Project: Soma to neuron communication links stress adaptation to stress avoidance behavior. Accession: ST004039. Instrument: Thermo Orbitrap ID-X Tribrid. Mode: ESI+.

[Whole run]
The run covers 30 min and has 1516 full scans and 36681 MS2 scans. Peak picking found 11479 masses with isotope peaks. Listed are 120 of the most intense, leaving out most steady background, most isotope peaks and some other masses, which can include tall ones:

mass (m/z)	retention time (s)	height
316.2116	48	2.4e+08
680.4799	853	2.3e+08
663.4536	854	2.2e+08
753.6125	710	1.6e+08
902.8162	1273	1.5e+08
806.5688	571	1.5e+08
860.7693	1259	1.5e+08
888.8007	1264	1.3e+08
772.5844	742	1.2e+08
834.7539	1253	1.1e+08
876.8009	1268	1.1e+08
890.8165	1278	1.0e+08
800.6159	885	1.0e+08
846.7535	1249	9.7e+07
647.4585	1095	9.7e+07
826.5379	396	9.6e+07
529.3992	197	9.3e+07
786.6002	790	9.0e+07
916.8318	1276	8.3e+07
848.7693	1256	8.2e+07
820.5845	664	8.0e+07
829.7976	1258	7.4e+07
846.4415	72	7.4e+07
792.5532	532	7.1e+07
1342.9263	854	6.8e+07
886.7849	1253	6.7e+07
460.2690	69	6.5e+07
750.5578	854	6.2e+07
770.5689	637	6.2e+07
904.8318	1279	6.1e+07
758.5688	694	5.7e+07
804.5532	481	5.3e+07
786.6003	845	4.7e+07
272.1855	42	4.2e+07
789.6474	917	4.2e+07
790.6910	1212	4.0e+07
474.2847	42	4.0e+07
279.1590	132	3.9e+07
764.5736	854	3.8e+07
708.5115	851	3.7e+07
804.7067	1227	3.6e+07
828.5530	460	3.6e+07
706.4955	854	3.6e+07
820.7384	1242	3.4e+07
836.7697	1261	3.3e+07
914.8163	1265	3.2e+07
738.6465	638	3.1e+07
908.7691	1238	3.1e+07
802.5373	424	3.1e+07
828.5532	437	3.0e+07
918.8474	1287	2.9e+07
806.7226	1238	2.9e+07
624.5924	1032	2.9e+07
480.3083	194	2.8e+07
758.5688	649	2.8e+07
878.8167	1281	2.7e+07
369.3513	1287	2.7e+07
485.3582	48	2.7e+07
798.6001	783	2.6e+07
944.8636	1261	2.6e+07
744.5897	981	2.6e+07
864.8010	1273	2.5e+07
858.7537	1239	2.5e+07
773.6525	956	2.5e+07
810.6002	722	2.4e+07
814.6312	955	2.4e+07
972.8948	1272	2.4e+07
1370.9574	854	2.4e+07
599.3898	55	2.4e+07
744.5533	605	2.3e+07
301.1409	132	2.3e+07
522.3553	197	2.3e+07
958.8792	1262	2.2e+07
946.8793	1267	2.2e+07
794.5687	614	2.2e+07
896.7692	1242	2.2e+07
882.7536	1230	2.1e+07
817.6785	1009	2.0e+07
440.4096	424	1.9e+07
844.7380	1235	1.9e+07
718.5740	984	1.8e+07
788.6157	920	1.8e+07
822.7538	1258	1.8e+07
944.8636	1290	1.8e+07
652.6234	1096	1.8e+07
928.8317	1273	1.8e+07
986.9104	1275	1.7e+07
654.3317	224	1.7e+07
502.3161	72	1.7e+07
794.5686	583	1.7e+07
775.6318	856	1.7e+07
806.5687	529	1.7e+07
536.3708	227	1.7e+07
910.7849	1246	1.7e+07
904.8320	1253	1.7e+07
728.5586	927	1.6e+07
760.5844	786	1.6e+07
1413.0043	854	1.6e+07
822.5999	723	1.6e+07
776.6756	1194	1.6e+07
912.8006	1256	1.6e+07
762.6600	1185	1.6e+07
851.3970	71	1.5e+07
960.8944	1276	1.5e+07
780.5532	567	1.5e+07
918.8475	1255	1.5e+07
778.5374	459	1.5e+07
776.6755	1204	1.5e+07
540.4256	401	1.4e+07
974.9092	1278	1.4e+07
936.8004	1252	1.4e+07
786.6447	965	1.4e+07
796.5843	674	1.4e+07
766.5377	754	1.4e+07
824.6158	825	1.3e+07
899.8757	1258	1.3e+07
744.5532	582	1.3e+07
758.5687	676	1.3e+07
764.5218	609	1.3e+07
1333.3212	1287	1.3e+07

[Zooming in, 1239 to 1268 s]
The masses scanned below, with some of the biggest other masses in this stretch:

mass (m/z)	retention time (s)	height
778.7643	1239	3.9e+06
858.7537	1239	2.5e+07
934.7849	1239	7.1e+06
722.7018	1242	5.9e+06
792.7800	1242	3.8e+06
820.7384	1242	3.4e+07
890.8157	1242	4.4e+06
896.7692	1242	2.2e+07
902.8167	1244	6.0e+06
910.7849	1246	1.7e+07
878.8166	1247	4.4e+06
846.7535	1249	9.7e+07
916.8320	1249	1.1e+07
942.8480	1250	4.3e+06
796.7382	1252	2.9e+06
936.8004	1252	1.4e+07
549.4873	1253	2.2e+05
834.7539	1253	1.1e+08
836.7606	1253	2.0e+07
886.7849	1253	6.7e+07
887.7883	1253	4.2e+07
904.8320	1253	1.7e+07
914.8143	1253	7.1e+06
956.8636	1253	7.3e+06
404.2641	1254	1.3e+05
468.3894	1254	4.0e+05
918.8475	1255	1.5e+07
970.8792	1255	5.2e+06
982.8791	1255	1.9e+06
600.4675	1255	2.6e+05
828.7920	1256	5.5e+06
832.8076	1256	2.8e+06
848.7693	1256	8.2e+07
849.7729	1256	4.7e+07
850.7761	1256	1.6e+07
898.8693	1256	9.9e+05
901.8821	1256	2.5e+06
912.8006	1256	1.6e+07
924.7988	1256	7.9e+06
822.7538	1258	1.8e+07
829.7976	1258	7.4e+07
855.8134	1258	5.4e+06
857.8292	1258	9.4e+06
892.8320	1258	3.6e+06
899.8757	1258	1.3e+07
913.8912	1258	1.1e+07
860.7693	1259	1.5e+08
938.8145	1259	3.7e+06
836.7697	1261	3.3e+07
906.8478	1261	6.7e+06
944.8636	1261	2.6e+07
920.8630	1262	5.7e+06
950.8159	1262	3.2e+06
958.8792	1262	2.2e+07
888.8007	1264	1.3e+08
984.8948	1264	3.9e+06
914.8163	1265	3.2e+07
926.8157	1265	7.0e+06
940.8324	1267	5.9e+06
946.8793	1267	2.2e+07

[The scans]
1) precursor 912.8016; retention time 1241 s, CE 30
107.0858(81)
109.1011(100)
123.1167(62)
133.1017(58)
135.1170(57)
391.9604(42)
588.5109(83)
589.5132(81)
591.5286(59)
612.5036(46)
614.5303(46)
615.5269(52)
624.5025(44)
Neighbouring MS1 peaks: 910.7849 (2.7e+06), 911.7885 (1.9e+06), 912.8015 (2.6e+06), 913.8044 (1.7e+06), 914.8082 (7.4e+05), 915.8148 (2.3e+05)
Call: Ion C58H106NO6+, likely [M+NH4]+ of C58H102O6; structure open.
Assigned peaks:
107.0858 = C8H11+
109.1011 = C8H13+
123.1167 = C9H15+
133.1017 = C10H13+
135.1170 = C10H15+
588.5109 = C38H68O4+•

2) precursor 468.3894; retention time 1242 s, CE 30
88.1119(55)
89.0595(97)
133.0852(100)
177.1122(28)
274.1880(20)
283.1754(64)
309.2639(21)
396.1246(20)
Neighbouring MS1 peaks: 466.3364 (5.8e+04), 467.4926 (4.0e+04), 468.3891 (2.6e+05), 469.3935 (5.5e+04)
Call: Ion formula probably C24H54NO7+. Likely class: Organooxygen compounds.
Assigned peaks:
283.1754 = C12H27O7+

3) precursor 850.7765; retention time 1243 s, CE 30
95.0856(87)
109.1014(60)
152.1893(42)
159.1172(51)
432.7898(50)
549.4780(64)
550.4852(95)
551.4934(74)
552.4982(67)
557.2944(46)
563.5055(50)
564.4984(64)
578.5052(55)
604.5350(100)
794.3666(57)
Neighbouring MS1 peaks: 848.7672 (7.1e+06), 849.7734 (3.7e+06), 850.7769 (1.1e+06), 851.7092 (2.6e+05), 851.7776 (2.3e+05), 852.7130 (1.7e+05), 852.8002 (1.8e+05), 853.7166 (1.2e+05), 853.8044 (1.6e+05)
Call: Composition C53H102NO6+; not identified further. The selected precursor is its M+2 isotope peak.

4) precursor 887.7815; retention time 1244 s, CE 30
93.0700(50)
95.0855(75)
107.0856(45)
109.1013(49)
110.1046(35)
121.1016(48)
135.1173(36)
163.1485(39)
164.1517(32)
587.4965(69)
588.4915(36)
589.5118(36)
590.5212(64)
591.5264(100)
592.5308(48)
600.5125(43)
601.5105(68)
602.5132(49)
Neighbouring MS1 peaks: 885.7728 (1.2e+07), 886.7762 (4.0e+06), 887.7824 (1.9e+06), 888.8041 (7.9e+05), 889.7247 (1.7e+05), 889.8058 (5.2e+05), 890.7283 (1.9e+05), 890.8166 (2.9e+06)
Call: Composition C55H103N2O6+; not identified further. Another ion of the same compound would help confirm this.
Assigned peaks:
93.0700 = C7H9+
95.0855 = C7H11+
107.0856 = C8H11+
109.1013 = C8H13+
121.1016 = C9H13+
135.1173 = C10H15+
163.1485 = C12H19+
602.5132 = C38H68NO4+

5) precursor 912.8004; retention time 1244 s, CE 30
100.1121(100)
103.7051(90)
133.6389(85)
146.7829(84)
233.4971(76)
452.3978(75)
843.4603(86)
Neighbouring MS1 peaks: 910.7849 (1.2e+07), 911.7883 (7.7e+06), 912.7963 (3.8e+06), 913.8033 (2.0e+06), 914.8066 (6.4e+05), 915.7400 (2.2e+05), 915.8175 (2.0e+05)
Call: Ion formula probably C58H106NO6+. Some main peaks are unassigned, so the spectrum may be mixed.

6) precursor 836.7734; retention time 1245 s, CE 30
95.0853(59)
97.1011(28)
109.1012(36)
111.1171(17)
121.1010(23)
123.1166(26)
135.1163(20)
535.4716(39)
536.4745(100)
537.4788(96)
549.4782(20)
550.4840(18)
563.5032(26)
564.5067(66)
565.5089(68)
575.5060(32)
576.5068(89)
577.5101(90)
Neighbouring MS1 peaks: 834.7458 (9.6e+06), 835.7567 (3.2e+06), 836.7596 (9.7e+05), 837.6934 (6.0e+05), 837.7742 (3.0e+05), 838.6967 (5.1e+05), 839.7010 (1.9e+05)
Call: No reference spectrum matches. No formula scored well. Low-mass fragments fit 135.1163 C10H15+, 123.1166 C9H15+, 121.1010 C9H13+, 109.1012 C8H13+, 97.1011 C7H13+, 95.0853 C7H11+.

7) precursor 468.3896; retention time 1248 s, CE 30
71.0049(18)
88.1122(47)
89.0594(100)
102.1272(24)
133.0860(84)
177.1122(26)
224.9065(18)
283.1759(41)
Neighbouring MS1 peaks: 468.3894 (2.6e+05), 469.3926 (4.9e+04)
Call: Ion formula probably C24H54NO7+. Likely class: Organooxygen compounds.

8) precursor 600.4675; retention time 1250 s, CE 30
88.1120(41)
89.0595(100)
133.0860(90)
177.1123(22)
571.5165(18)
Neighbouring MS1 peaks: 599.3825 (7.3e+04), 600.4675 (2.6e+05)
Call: Ion formula probably C30H66NO10+. Likely class: Organooxygen compounds.
Assigned peaks:
89.0595 = C4H9O2+
133.0860 = C6H13O3+
177.1123 = C8H17O4+

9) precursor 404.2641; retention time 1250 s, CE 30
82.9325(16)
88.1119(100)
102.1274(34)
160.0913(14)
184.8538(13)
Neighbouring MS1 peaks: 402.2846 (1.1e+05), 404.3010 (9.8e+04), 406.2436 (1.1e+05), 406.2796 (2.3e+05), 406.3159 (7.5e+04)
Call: Ion formula probably C20H38NO7+. This scan alone may not settle the call.
Assigned peaks:
88.1119 = C5H14N+
102.1274 = C6H16N+

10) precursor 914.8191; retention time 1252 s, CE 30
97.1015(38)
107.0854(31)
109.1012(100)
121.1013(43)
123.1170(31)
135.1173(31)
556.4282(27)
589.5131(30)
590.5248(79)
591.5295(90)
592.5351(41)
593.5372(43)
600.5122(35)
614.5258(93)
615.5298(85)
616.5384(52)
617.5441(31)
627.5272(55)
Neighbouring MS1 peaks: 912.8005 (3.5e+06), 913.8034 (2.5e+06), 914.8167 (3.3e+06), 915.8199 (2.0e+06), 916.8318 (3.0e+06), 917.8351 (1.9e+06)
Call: Ion formula probably C58H108NO6+.

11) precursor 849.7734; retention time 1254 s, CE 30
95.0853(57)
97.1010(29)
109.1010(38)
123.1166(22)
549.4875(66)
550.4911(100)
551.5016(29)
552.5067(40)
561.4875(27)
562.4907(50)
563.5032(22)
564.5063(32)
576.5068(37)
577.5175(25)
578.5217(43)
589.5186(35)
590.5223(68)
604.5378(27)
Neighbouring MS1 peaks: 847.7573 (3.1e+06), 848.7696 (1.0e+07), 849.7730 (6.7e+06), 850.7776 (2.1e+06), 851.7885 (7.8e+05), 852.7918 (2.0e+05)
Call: Composition C53H102NO6+; not identified further. The selected precursor is its M+1 isotope peak.

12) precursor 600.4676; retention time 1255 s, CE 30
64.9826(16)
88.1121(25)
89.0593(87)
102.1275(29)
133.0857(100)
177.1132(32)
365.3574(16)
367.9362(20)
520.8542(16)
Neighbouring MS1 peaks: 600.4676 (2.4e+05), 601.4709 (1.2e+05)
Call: Composition C30H66NO10+; not identified further.
Assigned peaks:
89.0593 = C4H9O2+
133.0857 = C6H13O3+

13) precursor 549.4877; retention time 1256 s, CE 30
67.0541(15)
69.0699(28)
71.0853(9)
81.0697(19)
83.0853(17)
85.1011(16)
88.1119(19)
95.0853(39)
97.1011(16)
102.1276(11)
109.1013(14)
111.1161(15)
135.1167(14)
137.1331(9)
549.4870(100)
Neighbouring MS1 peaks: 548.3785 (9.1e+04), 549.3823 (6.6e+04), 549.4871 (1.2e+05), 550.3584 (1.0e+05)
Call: Ion C35H65O4+, likely [M+H-H2O]+ of C35H66O5; structure open. Likely class: Glycerolipids.
Assigned peaks:
67.0541 = C5H7+
69.0699 = C5H9+
71.0853 = C5H11+
81.0697 = C6H9+
83.0853 = C6H11+
85.1011 = C6H13+
95.0853 = C7H11+
97.1011 = C7H13+
109.1013 = C8H13+
111.1161 = C8H15+
135.1167 = C10H15+
137.1331 = C10H17+
549.4870 = C35H65O4+ (precursor)

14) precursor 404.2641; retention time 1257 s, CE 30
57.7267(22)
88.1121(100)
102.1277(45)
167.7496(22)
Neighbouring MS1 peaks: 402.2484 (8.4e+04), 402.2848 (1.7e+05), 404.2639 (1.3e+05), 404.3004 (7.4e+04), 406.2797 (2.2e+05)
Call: Ion formula probably C20H38NO7+. This scan alone may not settle the call.
Assigned peaks:
88.1121 = C5H14N+
102.1277 = C6H16N+

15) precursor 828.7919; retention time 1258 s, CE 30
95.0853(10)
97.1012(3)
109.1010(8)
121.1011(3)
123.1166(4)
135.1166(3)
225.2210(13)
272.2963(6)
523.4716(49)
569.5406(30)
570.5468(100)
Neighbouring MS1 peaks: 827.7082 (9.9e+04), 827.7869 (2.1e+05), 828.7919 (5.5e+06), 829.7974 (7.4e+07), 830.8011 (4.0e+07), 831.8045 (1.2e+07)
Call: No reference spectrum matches. No formula scored well. Low-mass fragments fit 109.1010 C8H13+, 95.0853 C7H11+.

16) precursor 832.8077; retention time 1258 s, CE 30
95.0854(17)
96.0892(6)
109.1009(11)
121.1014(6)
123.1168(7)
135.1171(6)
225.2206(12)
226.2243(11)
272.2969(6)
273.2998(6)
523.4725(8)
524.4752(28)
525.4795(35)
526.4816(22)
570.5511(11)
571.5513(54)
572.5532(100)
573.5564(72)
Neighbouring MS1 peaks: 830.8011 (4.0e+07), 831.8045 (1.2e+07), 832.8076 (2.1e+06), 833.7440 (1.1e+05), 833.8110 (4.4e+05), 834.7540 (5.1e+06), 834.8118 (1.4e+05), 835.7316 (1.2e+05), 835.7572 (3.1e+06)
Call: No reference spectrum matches. No formula scored well. Low-mass fragments fit 123.1168 C9H15+, 121.1014 C9H13+, 109.1009 C8H13+, 95.0854 C7H11+.

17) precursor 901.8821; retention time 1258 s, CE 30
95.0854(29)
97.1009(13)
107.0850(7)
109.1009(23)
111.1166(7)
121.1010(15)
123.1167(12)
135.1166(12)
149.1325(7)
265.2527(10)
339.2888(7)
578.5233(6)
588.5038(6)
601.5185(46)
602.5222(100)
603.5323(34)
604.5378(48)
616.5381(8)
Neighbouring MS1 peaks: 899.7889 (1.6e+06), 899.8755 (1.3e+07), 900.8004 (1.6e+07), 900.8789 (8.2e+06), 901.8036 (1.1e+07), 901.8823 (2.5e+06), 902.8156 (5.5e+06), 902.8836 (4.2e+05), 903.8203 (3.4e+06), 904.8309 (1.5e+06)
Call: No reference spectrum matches. No formula scored well. Low-mass fragments fit 149.1325 C11H17+, 135.1166 C10H15+, 123.1167 C9H15+, 121.1010 C9H13+, 111.1166 C8H15+, 109.1009 C8H13+, 107.0850 C8H11+, 97.1009 C7H13+, 95.0854 C7H11+. The spectrum may be mixed.

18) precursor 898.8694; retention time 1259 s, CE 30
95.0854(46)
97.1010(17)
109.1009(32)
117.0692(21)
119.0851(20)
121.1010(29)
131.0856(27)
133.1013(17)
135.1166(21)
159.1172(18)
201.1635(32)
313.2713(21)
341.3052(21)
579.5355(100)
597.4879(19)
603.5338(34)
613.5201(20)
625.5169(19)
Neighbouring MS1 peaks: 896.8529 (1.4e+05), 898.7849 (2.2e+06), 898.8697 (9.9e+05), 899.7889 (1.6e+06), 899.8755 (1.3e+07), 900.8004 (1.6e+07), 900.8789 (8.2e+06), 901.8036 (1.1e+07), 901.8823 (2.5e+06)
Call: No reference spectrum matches. No formula scored well. Low-mass fragments fit 135.1166 C10H15+, 133.1013 C10H13+, 131.0856 C10H11+, 121.1010 C9H13+, 119.0851 C9H11+, 109.1009 C8H13+, 97.1010 C7H13+, 95.0854 C7H11+. The spectrum may be mixed.

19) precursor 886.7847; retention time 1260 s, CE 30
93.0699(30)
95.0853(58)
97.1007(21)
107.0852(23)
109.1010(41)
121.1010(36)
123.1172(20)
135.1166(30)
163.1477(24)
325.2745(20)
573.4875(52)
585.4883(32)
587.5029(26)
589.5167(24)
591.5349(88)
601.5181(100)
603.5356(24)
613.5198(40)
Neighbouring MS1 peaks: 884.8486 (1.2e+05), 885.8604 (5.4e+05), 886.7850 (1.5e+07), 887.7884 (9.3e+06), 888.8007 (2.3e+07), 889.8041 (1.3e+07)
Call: triacylglycerol; TG 53:4; C56H100O6; [M+NH4]+. Sum composition; the individual chains are not resolved.
Assigned peaks:
93.0699 = C7H9+
95.0853 = C7H11+
97.1007 = C7H13+
107.0852 = C8H11+
109.1010 = C8H13+
121.1010 = C9H13+
123.1172 = C9H15+
135.1166 = C10H15+
163.1477 = C12H19+
573.4875 = C37H65O4+
585.4883 = C38H65O4+
587.5029 = C38H67O4+
589.5167 = C38H69O4+
591.5349 = C38H71O4+
601.5181 = C39H69O4+
613.5198 = C40H69O4+

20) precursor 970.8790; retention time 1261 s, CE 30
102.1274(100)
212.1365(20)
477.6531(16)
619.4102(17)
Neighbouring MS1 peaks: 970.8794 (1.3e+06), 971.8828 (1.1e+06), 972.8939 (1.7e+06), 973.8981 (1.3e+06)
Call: Composition C62H116NO6+; not identified further. Likely class: Glycerolipids.

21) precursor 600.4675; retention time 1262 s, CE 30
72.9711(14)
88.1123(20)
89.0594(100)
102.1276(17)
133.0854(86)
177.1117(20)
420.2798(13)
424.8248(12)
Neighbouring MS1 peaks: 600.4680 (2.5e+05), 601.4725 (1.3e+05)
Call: Composition C30H66NO10+; not identified further. Likely class: Organooxygen compounds.
Assigned peaks:
89.0594 = C4H9O2+
133.0854 = C6H13O3+
177.1117 = C8H17O4+

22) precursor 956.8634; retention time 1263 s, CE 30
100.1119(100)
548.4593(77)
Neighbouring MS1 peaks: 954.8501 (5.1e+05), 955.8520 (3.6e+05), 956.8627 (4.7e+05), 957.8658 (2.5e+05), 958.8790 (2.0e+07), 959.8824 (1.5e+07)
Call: Ion formula probably C61H114NO6+. This scan alone may not settle the call.

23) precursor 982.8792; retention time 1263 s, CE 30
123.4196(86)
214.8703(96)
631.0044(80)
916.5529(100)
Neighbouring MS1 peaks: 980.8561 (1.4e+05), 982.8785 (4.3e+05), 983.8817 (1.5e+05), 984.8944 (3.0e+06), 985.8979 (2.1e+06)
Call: Ion formula probably C63H116NO6+. Some main peaks are unassigned, so the spectrum may be mixed.

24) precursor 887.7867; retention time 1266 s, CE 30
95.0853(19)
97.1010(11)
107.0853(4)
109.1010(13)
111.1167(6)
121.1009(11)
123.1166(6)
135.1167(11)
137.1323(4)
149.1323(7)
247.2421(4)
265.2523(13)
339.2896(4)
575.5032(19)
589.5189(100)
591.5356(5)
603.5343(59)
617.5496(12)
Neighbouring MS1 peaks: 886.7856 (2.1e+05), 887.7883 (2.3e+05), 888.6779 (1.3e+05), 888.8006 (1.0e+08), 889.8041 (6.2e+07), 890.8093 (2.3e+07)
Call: Ion formula probably C56H104NO6+.

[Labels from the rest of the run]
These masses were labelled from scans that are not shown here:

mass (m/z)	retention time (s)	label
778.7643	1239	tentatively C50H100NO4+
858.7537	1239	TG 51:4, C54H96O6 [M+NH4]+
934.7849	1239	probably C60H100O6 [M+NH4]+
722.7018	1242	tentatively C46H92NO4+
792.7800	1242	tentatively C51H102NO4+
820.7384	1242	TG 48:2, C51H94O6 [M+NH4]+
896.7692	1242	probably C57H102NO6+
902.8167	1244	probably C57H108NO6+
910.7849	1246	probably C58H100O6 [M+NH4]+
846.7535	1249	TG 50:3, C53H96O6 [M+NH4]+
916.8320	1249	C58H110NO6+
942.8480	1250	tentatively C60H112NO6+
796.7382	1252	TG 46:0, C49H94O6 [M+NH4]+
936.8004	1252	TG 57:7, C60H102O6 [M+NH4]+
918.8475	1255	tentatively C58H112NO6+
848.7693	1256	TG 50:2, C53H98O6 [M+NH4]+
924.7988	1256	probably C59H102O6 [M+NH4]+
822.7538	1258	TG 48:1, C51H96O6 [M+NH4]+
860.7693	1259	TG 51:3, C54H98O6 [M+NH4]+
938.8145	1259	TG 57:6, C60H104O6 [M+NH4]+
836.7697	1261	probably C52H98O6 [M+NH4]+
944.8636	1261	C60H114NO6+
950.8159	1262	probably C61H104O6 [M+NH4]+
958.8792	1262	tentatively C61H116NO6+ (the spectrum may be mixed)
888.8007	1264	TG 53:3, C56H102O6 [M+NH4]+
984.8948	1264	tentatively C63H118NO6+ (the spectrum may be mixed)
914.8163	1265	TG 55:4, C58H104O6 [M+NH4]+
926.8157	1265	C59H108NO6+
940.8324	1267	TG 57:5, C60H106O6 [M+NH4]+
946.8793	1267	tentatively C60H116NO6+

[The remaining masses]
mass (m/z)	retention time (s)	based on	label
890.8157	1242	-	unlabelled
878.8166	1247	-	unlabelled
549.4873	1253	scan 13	probably C35H66O5 [M+H-H2O]+
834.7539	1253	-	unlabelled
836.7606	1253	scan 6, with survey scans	probably an isotope peak of 834.7539
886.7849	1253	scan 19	TG 53:4, C56H100O6 [M+NH4]+
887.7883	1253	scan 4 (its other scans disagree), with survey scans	probably an isotope peak of 886.7849, and not the ion that its scan alone suggests
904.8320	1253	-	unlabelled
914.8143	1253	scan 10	tentatively C58H108NO6+
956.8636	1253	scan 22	tentatively C61H114NO6+
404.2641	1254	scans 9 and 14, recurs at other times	tentatively C20H38NO7+ (perhaps background, or a peak's tail)
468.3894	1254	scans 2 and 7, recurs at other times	tentatively C24H54NO7+ (perhaps background, or a peak's tail)
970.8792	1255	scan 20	C62H116NO6+
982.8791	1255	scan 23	tentatively C63H116NO6+ (the spectrum may be mixed)
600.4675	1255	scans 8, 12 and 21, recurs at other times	tentatively C30H66NO10+ (perhaps background, or a peak's tail)
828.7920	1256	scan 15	unlabelled
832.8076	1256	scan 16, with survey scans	probably an isotope peak of 829.7976
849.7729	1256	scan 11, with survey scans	probably an isotope peak of 848.7693
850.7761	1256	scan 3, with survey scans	probably an isotope peak of 848.7693
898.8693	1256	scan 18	unlabelled
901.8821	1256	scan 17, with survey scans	probably an isotope peak of 899.8757
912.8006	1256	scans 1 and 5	probably C58H102O6 [M+NH4]+
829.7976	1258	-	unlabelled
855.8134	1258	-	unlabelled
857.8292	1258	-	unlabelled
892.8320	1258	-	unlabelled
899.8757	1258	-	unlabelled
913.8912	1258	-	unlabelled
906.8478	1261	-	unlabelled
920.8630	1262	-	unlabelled